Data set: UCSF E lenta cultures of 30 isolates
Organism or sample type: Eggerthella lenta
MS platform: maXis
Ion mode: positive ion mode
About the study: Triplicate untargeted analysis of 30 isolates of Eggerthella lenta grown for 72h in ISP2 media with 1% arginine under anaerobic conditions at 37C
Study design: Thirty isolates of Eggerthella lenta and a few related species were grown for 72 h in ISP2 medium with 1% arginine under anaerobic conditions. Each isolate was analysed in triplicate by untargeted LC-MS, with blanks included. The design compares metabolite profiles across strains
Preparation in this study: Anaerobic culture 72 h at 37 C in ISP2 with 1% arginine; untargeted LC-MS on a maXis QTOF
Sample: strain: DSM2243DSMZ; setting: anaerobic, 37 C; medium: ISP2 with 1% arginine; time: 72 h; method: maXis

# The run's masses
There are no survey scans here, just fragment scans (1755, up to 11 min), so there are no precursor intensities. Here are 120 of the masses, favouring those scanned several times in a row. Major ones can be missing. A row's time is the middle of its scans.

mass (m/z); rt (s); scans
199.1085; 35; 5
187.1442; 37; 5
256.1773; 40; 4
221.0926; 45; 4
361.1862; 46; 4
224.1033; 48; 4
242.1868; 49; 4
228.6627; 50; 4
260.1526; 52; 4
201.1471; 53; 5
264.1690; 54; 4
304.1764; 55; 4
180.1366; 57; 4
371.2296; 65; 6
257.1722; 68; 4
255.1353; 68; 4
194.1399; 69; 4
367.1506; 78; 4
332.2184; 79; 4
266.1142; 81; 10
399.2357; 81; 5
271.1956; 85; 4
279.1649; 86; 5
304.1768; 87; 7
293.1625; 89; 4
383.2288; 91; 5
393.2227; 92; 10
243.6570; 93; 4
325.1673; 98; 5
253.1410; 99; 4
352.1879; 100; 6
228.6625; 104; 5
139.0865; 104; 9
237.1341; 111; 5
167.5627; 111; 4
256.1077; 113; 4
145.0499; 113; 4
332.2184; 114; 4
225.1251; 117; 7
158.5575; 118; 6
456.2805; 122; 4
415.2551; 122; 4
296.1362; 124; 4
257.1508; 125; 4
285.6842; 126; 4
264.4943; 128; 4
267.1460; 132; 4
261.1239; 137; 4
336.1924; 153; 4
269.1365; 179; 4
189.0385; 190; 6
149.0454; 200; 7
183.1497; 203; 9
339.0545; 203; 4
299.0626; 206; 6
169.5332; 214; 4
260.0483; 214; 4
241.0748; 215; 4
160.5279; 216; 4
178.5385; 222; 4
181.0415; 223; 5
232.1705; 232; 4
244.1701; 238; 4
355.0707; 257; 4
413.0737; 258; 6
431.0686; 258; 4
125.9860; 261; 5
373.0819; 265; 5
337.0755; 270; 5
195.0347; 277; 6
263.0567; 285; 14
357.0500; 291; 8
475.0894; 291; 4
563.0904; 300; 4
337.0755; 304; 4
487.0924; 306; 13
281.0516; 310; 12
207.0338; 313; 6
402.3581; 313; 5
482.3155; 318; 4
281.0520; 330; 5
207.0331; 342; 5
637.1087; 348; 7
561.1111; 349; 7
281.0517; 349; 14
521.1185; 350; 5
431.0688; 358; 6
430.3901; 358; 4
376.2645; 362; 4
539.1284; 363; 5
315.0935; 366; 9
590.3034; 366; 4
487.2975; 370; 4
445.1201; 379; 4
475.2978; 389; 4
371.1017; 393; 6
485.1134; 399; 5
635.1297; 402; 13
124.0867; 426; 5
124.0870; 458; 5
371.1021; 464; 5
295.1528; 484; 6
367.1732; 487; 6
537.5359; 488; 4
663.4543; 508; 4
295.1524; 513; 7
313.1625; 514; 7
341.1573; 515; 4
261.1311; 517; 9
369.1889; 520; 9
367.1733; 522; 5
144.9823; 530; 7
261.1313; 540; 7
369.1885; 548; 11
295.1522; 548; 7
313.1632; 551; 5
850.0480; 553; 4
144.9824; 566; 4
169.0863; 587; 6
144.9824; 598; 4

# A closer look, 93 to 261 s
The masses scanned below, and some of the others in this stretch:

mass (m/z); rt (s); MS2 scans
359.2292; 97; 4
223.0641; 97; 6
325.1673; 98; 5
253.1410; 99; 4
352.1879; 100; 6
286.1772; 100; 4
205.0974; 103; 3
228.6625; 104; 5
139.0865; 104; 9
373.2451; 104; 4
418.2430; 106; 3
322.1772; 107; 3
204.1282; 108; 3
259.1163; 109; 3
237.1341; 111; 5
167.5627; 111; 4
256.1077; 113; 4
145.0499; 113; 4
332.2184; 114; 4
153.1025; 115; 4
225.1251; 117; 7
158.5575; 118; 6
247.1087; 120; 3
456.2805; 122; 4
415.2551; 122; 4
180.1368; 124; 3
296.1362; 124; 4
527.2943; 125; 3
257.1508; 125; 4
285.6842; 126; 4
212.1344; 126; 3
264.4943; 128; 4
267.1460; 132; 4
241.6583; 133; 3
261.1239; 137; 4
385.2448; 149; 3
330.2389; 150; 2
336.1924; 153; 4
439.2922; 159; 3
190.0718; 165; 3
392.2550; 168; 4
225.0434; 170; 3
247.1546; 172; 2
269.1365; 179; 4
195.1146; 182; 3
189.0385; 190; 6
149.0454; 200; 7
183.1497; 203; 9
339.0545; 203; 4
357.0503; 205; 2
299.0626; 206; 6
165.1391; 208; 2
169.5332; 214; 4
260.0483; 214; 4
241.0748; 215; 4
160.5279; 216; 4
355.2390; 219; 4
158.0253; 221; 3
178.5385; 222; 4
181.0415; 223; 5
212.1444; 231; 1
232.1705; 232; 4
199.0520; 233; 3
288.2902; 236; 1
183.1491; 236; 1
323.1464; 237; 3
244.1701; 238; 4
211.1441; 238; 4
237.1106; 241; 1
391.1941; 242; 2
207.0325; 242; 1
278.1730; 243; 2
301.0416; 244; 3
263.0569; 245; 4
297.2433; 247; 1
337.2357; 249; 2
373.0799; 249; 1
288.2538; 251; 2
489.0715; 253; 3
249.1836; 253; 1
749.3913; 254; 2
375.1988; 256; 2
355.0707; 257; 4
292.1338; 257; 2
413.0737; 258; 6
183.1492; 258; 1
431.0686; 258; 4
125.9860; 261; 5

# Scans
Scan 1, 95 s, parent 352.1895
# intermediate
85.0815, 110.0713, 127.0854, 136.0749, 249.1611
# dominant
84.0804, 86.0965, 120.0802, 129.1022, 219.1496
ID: C17H26N3O5+; most likely C17H25N3O5 as [M+H]+. No structure assigned. A better scan would help confirm this.
Fragment ions:
  84.0804 C5H10N+
  86.0965 C5H12N+
  110.0713 C5H8N3+
  120.0802 C8H10N+
  129.1022 C6H13N2O+
  219.1496 C13H19N2O+
  249.1611 C14H21N2O2+
Ranked candidates for C17H25N3O5 [M+H]+:
  Phe-Val-Ser, CC(C)C(NC(=O)C(N)Cc1ccccc1)C(=O)NC(CO)C(=O)O, p=0.21
  Phe-Ser-Val, CC(C)C(NC(=O)C(CO)NC(=O)C(N)Cc1ccccc1)C(=O)O, p=0.11
  Val-Phe-Ser, CC(C)C(N)C(=O)NC(Cc1ccccc1)C(=O)NC(CO)C(=O)O, p=0.04
  none of these, p=0.64

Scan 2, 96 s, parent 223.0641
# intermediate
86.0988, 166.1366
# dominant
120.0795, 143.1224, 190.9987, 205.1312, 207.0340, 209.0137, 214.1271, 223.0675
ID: No confident formula. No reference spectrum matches.

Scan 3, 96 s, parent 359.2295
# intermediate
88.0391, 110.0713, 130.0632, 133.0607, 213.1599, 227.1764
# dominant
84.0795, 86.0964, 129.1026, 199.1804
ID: Best ion formula, uncertain: C16H31N4O5+.
Fragment ions:
  86.0964 C5H12N+
  88.0391 C3H6NO2+
  110.0713 C5H8N3+
  129.1026 C6H13N2O+
  133.0607 C4H9N2O3+
  199.1804 C11H23N2O+
  213.1599 C11H21N2O2+
  227.1764 C12H23N2O2+
Ranked candidates for C16H30N4O5 [M+H]+:
  Ile-Ile-Asn, CCC(C)C(N)C(=O)NC(C(=O)NC(CC(N)=O)C(=O)O)C(C)CC, p=0.15
  Ile-Leu-Asn, CCC(C)C(N)C(=O)NC(CC(C)C)C(=O)NC(CC(N)=O)C(=O)O, p=0.13
  Leu-Ile-Asn, CCC(C)C(NC(=O)C(N)CC(C)C)C(=O)NC(CC(N)=O)C(=O)O, p=0.07
  Leu-Leu-Asn, CC(C)CC(N)C(=O)NC(CC(C)C)C(=O)NC(CC(N)=O)C(=O)O, p=0.05
  none of these, p=0.60

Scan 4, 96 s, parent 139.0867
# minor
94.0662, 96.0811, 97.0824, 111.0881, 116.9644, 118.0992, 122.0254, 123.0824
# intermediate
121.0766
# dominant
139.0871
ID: Composition C7H11N2O+; not identified further.

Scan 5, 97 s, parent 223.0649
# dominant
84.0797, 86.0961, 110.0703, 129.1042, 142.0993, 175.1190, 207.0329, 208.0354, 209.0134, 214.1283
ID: No confident formula. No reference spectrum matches.

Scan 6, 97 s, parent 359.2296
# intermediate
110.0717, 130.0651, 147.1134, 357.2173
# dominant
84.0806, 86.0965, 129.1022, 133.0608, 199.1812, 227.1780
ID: Best ion formula, uncertain: C16H31N4O5+.
Fragment ions:
  84.0806 C5H10N+
  86.0965 C5H12N+
  110.0717 C5H8N3+
  129.1022 C6H13N2O+
  130.0651 C9H8N+
  133.0608 C4H9N2O3+
  147.1134 C6H15N2O2+
  199.1812 C11H23N2O+
Ranked candidates for C16H30N4O5 [M+H]+:
  Ile-Leu-Asn, CCC(C)C(N)C(=O)NC(CC(C)C)C(=O)NC(CC(N)=O)C(=O)O, p=0.14
  Leu-Ile-Asn, CCC(C)C(NC(=O)C(N)CC(C)C)C(=O)NC(CC(N)=O)C(=O)O, p=0.09
  Ile-Ile-Asn, CCC(C)C(N)C(=O)NC(C(=O)NC(CC(N)=O)C(=O)O)C(C)CC, p=0.09
  none of these, p=0.68

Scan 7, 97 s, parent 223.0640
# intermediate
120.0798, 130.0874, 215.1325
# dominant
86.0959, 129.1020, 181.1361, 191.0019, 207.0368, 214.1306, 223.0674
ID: No confident formula. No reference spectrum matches.

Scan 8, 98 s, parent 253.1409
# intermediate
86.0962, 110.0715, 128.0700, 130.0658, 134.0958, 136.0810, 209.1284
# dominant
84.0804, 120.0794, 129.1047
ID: Low-mass fragments fit 86.0962 C5H12N+, 84.0804 C5H10N+. Commonly read as 86.0962 (leucine or isoleucine immonium), 84.0804 (lysine or pipecolate immonium), though other structures fit. No confident formula. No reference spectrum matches.

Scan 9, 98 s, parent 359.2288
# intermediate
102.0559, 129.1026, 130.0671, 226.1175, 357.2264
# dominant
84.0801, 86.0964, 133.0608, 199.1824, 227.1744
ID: Best ion formula, uncertain: C16H31N4O5+.
Fragment ions:
  84.0801 C5H10N+
  86.0964 C5H12N+
  102.0559 C4H8NO2+
  129.1026 C6H13N2O+
  133.0608 C4H9N2O3+
  227.1744 C12H23N2O2+
Ranked candidates for C16H30N4O5 [M+H]+:
  Ile-Leu-Asn, CCC(C)C(N)C(=O)NC(CC(C)C)C(=O)NC(CC(N)=O)C(=O)O, p=0.14
  Ile-Ile-Asn, CCC(C)C(N)C(=O)NC(C(=O)NC(CC(N)=O)C(=O)O)C(C)CC, p=0.11
  Leu-Ile-Asn, CCC(C)C(NC(=O)C(N)CC(C)C)C(=O)NC(CC(N)=O)C(=O)O, p=0.09
  Leu-Leu-Asn, CC(C)CC(N)C(=O)NC(CC(C)C)C(=O)NC(CC(N)=O)C(=O)O, p=0.04
  none of these, p=0.62

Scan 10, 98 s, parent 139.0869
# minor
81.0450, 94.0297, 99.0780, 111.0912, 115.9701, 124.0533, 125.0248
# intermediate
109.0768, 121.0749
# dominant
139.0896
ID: Precursor loses CO to 111.0912, CH2O to 109.0768, C2H7N to 94.0297. Low-mass fragments fit 111.0912 C6H11N2+, 109.0768 C6H9N2+, 94.0297 C5H4NO+, 81.0450 C4H5N2+. No confident formula. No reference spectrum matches.

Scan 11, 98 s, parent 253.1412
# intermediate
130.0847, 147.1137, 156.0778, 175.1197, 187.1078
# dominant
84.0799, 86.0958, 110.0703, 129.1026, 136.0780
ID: Low-mass fragments fit 86.0958 C5H12N+. Commonly read as 86.0958 (leucine or isoleucine immonium), though other structures fit. No confident formula. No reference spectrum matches.

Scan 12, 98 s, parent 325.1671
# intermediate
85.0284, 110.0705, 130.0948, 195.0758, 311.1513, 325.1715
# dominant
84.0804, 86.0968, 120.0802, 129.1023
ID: [M+H]+ of C18H20N4O2; best candidate, uncertain: Nitracrine, CN(C)CCCNc1c2ccccc2nc2cccc([N+](=O)[O-])c12.
Fragment ions:
  84.0804 C5H10N+
  85.0284 C4H5O2+
  86.0968 C5H12N+
  110.0705 C5H8N3+
  120.0802 C8H10N+
  129.1023 C6H13N2O+
  311.1513 C17H19N4O2+
Ranked candidates for C18H20N4O2 [M+H]+:
  Nitracrine, CN(C)CCCNc1c2ccccc2nc2cccc([N+](=O)[O-])c12, p=0.57
  none of these, p=0.43

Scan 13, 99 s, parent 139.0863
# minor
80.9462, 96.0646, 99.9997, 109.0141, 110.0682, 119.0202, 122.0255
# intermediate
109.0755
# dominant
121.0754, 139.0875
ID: C7H11N2O+; most likely C7H10N2O as [M+H]+. No structure assigned. A better scan would help confirm this.
Fragment ions:
  109.0755 C6H9N2+
  121.0754 C7H9N2+
  139.0875 C7H11N2O+ (precursor)
Ranked candidates for C7H10N2O [M+H]+:
  2-(3-methylpyrazin-2-yl)ethanol, Cc1nccnc1CCO, p=0.27
  2-(6-methylpyrazin-2-yl)ethanol, Cc1cncc(CCO)n1, p=0.19
  2-(5-methylpyrazin-2-yl)ethanol, Cc1cnc(CCO)cn1, p=0.04
  3-(2-methyl-1H-imidazol-5-yl)prop-2-en-1-ol, Cc1ncc(C=CCO)[nH]1, p=0.03
  none of these, p=0.47

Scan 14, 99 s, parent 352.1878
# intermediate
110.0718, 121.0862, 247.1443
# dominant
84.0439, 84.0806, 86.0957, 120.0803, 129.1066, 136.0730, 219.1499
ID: Best ion formula, uncertain: C17H26N3O5+.
Fragment ions:
  84.0439 C4H6NO+
  84.0806 C5H10N+
  86.0957 C5H12N+
  110.0718 C5H8N3+
  120.0803 C8H10N+
  219.1499 C13H19N2O+
  247.1443 C14H19N2O2+
Ranked candidates for C17H25N3O5 [M+H]+:
  Phe-Ser-Val, CC(C)C(NC(=O)C(CO)NC(=O)C(N)Cc1ccccc1)C(=O)O, p=0.07
  Phe-Val-Ser, CC(C)C(NC(=O)C(N)Cc1ccccc1)C(=O)NC(CO)C(=O)O, p=0.06
  Val-Phe-Ser, CC(C)C(N)C(=O)NC(Cc1ccccc1)C(=O)NC(CO)C(=O)O, p=0.05
  none of these, p=0.82

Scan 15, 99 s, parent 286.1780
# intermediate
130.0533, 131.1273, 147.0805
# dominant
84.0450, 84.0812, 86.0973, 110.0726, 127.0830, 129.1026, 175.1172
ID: Best ion formula, uncertain: C13H24N3O4+. A better scan would help confirm this.

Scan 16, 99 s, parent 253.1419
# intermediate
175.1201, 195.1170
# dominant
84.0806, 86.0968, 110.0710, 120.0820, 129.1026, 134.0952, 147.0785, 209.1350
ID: Low-mass fragments fit 120.0820 C8H10N+, 110.0710 C5H8N3+, 86.0968 C5H12N+, 84.0806 C5H10N+. Commonly read as 120.0820 (phenylalanine immonium), 110.0710 (histidine immonium), 86.0968 (leucine or isoleucine immonium), though other structures fit. No confident formula. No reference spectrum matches.

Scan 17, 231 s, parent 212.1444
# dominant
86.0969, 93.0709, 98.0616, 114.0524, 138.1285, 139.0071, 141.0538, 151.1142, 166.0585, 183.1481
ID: Low-mass fragments fit 93.0709 C7H9+. No confident formula. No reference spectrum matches.

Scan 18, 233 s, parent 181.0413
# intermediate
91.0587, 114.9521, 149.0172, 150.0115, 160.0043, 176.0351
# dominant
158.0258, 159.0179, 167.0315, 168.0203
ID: No confident formula. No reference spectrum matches.

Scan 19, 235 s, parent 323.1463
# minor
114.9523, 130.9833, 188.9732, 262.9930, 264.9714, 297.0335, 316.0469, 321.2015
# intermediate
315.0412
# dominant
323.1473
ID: No confident formula. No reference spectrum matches.

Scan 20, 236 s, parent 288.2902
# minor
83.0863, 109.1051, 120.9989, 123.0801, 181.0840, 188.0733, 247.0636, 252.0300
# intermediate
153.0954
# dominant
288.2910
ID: Best ion formula, uncertain: C17H38NO2+.

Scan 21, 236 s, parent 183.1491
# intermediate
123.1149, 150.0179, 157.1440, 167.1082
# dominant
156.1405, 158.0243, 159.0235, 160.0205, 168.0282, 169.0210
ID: Best ion formula, uncertain: C10H19N2O+. A better scan would help confirm this. Some main peaks are unassigned, so the spectrum may be mixed.

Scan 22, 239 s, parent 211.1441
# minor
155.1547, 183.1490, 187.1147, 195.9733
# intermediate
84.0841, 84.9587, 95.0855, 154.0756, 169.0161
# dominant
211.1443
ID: Composition C11H19N2O2+; not identified further. A better scan would help confirm this.

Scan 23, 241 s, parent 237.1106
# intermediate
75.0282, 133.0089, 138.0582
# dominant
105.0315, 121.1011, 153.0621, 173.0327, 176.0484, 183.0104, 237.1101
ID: Best ion formula, uncertain: C11H18NaO4+. This spectrum alone may not be enough to confirm it. Some main peaks are unassigned, so the spectrum may be mixed.

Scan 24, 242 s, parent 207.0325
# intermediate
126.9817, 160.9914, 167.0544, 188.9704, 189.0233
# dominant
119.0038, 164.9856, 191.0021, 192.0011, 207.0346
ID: Precursor loses C3H6 to 164.9856, C2H6O to 160.9914. No confident formula. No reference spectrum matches.

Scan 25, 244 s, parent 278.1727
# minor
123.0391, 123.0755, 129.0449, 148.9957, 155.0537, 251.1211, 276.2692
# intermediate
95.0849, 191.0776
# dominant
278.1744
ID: Best ion formula, uncertain: C14H25NNaO3+. This ion alone may not settle the call.

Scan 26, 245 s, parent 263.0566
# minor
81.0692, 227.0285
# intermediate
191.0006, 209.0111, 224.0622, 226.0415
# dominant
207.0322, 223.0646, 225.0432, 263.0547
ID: Reads as siloxane background ion.

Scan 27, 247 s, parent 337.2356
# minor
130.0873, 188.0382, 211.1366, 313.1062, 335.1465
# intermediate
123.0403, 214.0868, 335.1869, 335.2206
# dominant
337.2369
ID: Composition C18H34NaO4+; not identified further. This ion alone may not settle the call.

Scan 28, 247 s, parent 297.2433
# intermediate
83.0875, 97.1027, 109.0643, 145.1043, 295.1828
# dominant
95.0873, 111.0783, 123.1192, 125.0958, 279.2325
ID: Composition C18H33O3+; not identified further. Some main peaks are unassigned, so the spectrum may be mixed.

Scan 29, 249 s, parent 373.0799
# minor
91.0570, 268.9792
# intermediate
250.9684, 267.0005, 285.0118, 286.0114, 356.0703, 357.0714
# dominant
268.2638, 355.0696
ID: Reads as siloxane background ion.

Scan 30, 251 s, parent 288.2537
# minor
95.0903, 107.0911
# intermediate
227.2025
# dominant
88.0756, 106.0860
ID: Tentatively Lauryl diethanolamide, CCCCCCCCCCCC(=O)N(CCO)CCO or a related isomer (C16H33NO3, [M+H]+). A better scan would help confirm this.
Fragment ions:
  88.0756 C4H10NO+
  106.0860 C4H12NO2+

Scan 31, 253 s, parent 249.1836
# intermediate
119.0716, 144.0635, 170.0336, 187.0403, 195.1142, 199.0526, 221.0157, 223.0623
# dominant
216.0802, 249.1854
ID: No confident formula. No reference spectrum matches.

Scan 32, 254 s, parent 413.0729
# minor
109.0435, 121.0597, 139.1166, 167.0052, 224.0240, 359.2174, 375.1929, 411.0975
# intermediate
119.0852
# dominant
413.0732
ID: Best ion formula, uncertain: C19H11F6N2O2+.

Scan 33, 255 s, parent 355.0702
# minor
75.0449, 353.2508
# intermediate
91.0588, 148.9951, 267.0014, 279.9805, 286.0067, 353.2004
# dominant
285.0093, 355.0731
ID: Reads as siloxane background ion. A better scan would help confirm this.

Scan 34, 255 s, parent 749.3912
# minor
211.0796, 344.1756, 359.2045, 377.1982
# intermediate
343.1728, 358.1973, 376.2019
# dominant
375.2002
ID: Best ion formula, uncertain: C44H61O6S2+. This ion alone may not settle the call.
Fragment ions:
  343.1728 C21H27O2S+
  358.1973 C22H30O2S+•
  375.2002 C22H31O3S+

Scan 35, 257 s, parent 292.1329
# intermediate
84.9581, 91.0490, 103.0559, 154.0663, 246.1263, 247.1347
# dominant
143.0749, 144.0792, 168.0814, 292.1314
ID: Precursor loses CH2O2 to 246.1263. No confident formula. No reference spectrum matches.

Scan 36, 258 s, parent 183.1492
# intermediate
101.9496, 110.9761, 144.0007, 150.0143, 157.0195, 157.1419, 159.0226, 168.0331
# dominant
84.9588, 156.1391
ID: Best ion formula, uncertain: C10H19N2O+. A better scan would help confirm this. Some main peaks are unassigned, so the spectrum may be mixed.

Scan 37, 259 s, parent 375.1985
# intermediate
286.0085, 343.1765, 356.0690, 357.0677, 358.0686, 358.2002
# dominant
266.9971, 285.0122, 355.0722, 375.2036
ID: No confident formula. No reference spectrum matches.

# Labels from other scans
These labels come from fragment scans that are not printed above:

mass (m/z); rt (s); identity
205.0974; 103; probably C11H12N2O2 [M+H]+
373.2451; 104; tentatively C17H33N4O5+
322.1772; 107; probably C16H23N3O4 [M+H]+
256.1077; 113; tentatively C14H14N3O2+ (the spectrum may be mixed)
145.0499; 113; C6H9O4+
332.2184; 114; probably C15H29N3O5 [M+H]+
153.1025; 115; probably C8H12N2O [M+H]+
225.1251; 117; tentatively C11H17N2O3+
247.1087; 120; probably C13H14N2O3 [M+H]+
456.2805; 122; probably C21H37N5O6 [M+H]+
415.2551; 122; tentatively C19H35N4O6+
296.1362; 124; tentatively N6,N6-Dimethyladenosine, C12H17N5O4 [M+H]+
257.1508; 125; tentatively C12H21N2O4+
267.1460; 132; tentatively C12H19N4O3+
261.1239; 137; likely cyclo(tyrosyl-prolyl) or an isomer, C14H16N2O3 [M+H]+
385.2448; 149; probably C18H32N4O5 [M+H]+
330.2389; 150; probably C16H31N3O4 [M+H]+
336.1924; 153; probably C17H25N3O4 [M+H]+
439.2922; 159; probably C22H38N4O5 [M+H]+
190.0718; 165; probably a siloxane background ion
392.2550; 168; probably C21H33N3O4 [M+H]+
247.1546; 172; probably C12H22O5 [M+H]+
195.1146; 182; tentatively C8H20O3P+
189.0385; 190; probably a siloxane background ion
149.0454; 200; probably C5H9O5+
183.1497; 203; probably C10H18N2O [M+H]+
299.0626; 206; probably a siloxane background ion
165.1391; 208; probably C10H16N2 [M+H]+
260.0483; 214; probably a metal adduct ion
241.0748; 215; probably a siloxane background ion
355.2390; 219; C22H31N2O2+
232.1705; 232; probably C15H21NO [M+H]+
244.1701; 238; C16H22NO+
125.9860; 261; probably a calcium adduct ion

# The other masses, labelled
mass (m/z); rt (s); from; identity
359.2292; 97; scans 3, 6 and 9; tentatively C16H31N4O5+
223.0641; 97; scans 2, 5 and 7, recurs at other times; unknown (perhaps background, or a peak's tail)
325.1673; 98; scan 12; tentatively Nitracrine, C18H20N4O2 [M+H]+
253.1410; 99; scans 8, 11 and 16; unknown
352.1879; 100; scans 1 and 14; probably C17H25N3O5 [M+H]+
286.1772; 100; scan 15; tentatively C13H24N3O4+
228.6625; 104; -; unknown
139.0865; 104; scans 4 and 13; probably C7H10N2O [M+H]+
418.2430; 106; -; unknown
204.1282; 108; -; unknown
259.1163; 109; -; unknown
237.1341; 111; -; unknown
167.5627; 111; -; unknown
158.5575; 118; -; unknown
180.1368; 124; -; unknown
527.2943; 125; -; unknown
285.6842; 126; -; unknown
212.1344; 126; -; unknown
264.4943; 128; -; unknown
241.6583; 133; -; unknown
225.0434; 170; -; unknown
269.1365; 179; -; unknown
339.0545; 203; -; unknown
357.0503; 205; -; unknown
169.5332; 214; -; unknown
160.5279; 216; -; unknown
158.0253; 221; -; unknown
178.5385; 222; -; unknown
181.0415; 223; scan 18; unknown
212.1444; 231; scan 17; unknown
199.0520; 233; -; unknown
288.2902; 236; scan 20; tentatively C17H38NO2+
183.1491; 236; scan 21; tentatively C10H19N2O+ (the spectrum may be mixed)
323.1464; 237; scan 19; unknown
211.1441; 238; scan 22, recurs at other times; probably C11H19N2O2+ (perhaps background, or a peak's tail)
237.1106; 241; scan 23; tentatively C11H18NaO4+ (the spectrum may be mixed)
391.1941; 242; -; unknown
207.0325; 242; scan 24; unknown
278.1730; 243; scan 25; tentatively C14H25NNaO3+
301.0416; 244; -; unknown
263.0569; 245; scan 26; probably a siloxane background ion
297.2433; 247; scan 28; probably C18H33O3+ (the spectrum may be mixed)
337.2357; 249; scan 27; probably C18H34NaO4+
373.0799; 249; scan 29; probably a siloxane background ion
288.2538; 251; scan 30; tentatively Lauryl diethanolamide or an isomer, C16H33NO3 [M+H]+, usually a lab contaminant
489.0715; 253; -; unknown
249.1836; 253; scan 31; unknown
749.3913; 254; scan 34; tentatively C44H61O6S2+
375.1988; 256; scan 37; unknown
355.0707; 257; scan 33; probably a siloxane background ion
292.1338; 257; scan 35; unknown
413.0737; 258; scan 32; tentatively C19H11F6N2O2+
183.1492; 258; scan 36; tentatively C10H19N2O+ (the spectrum may be mixed)
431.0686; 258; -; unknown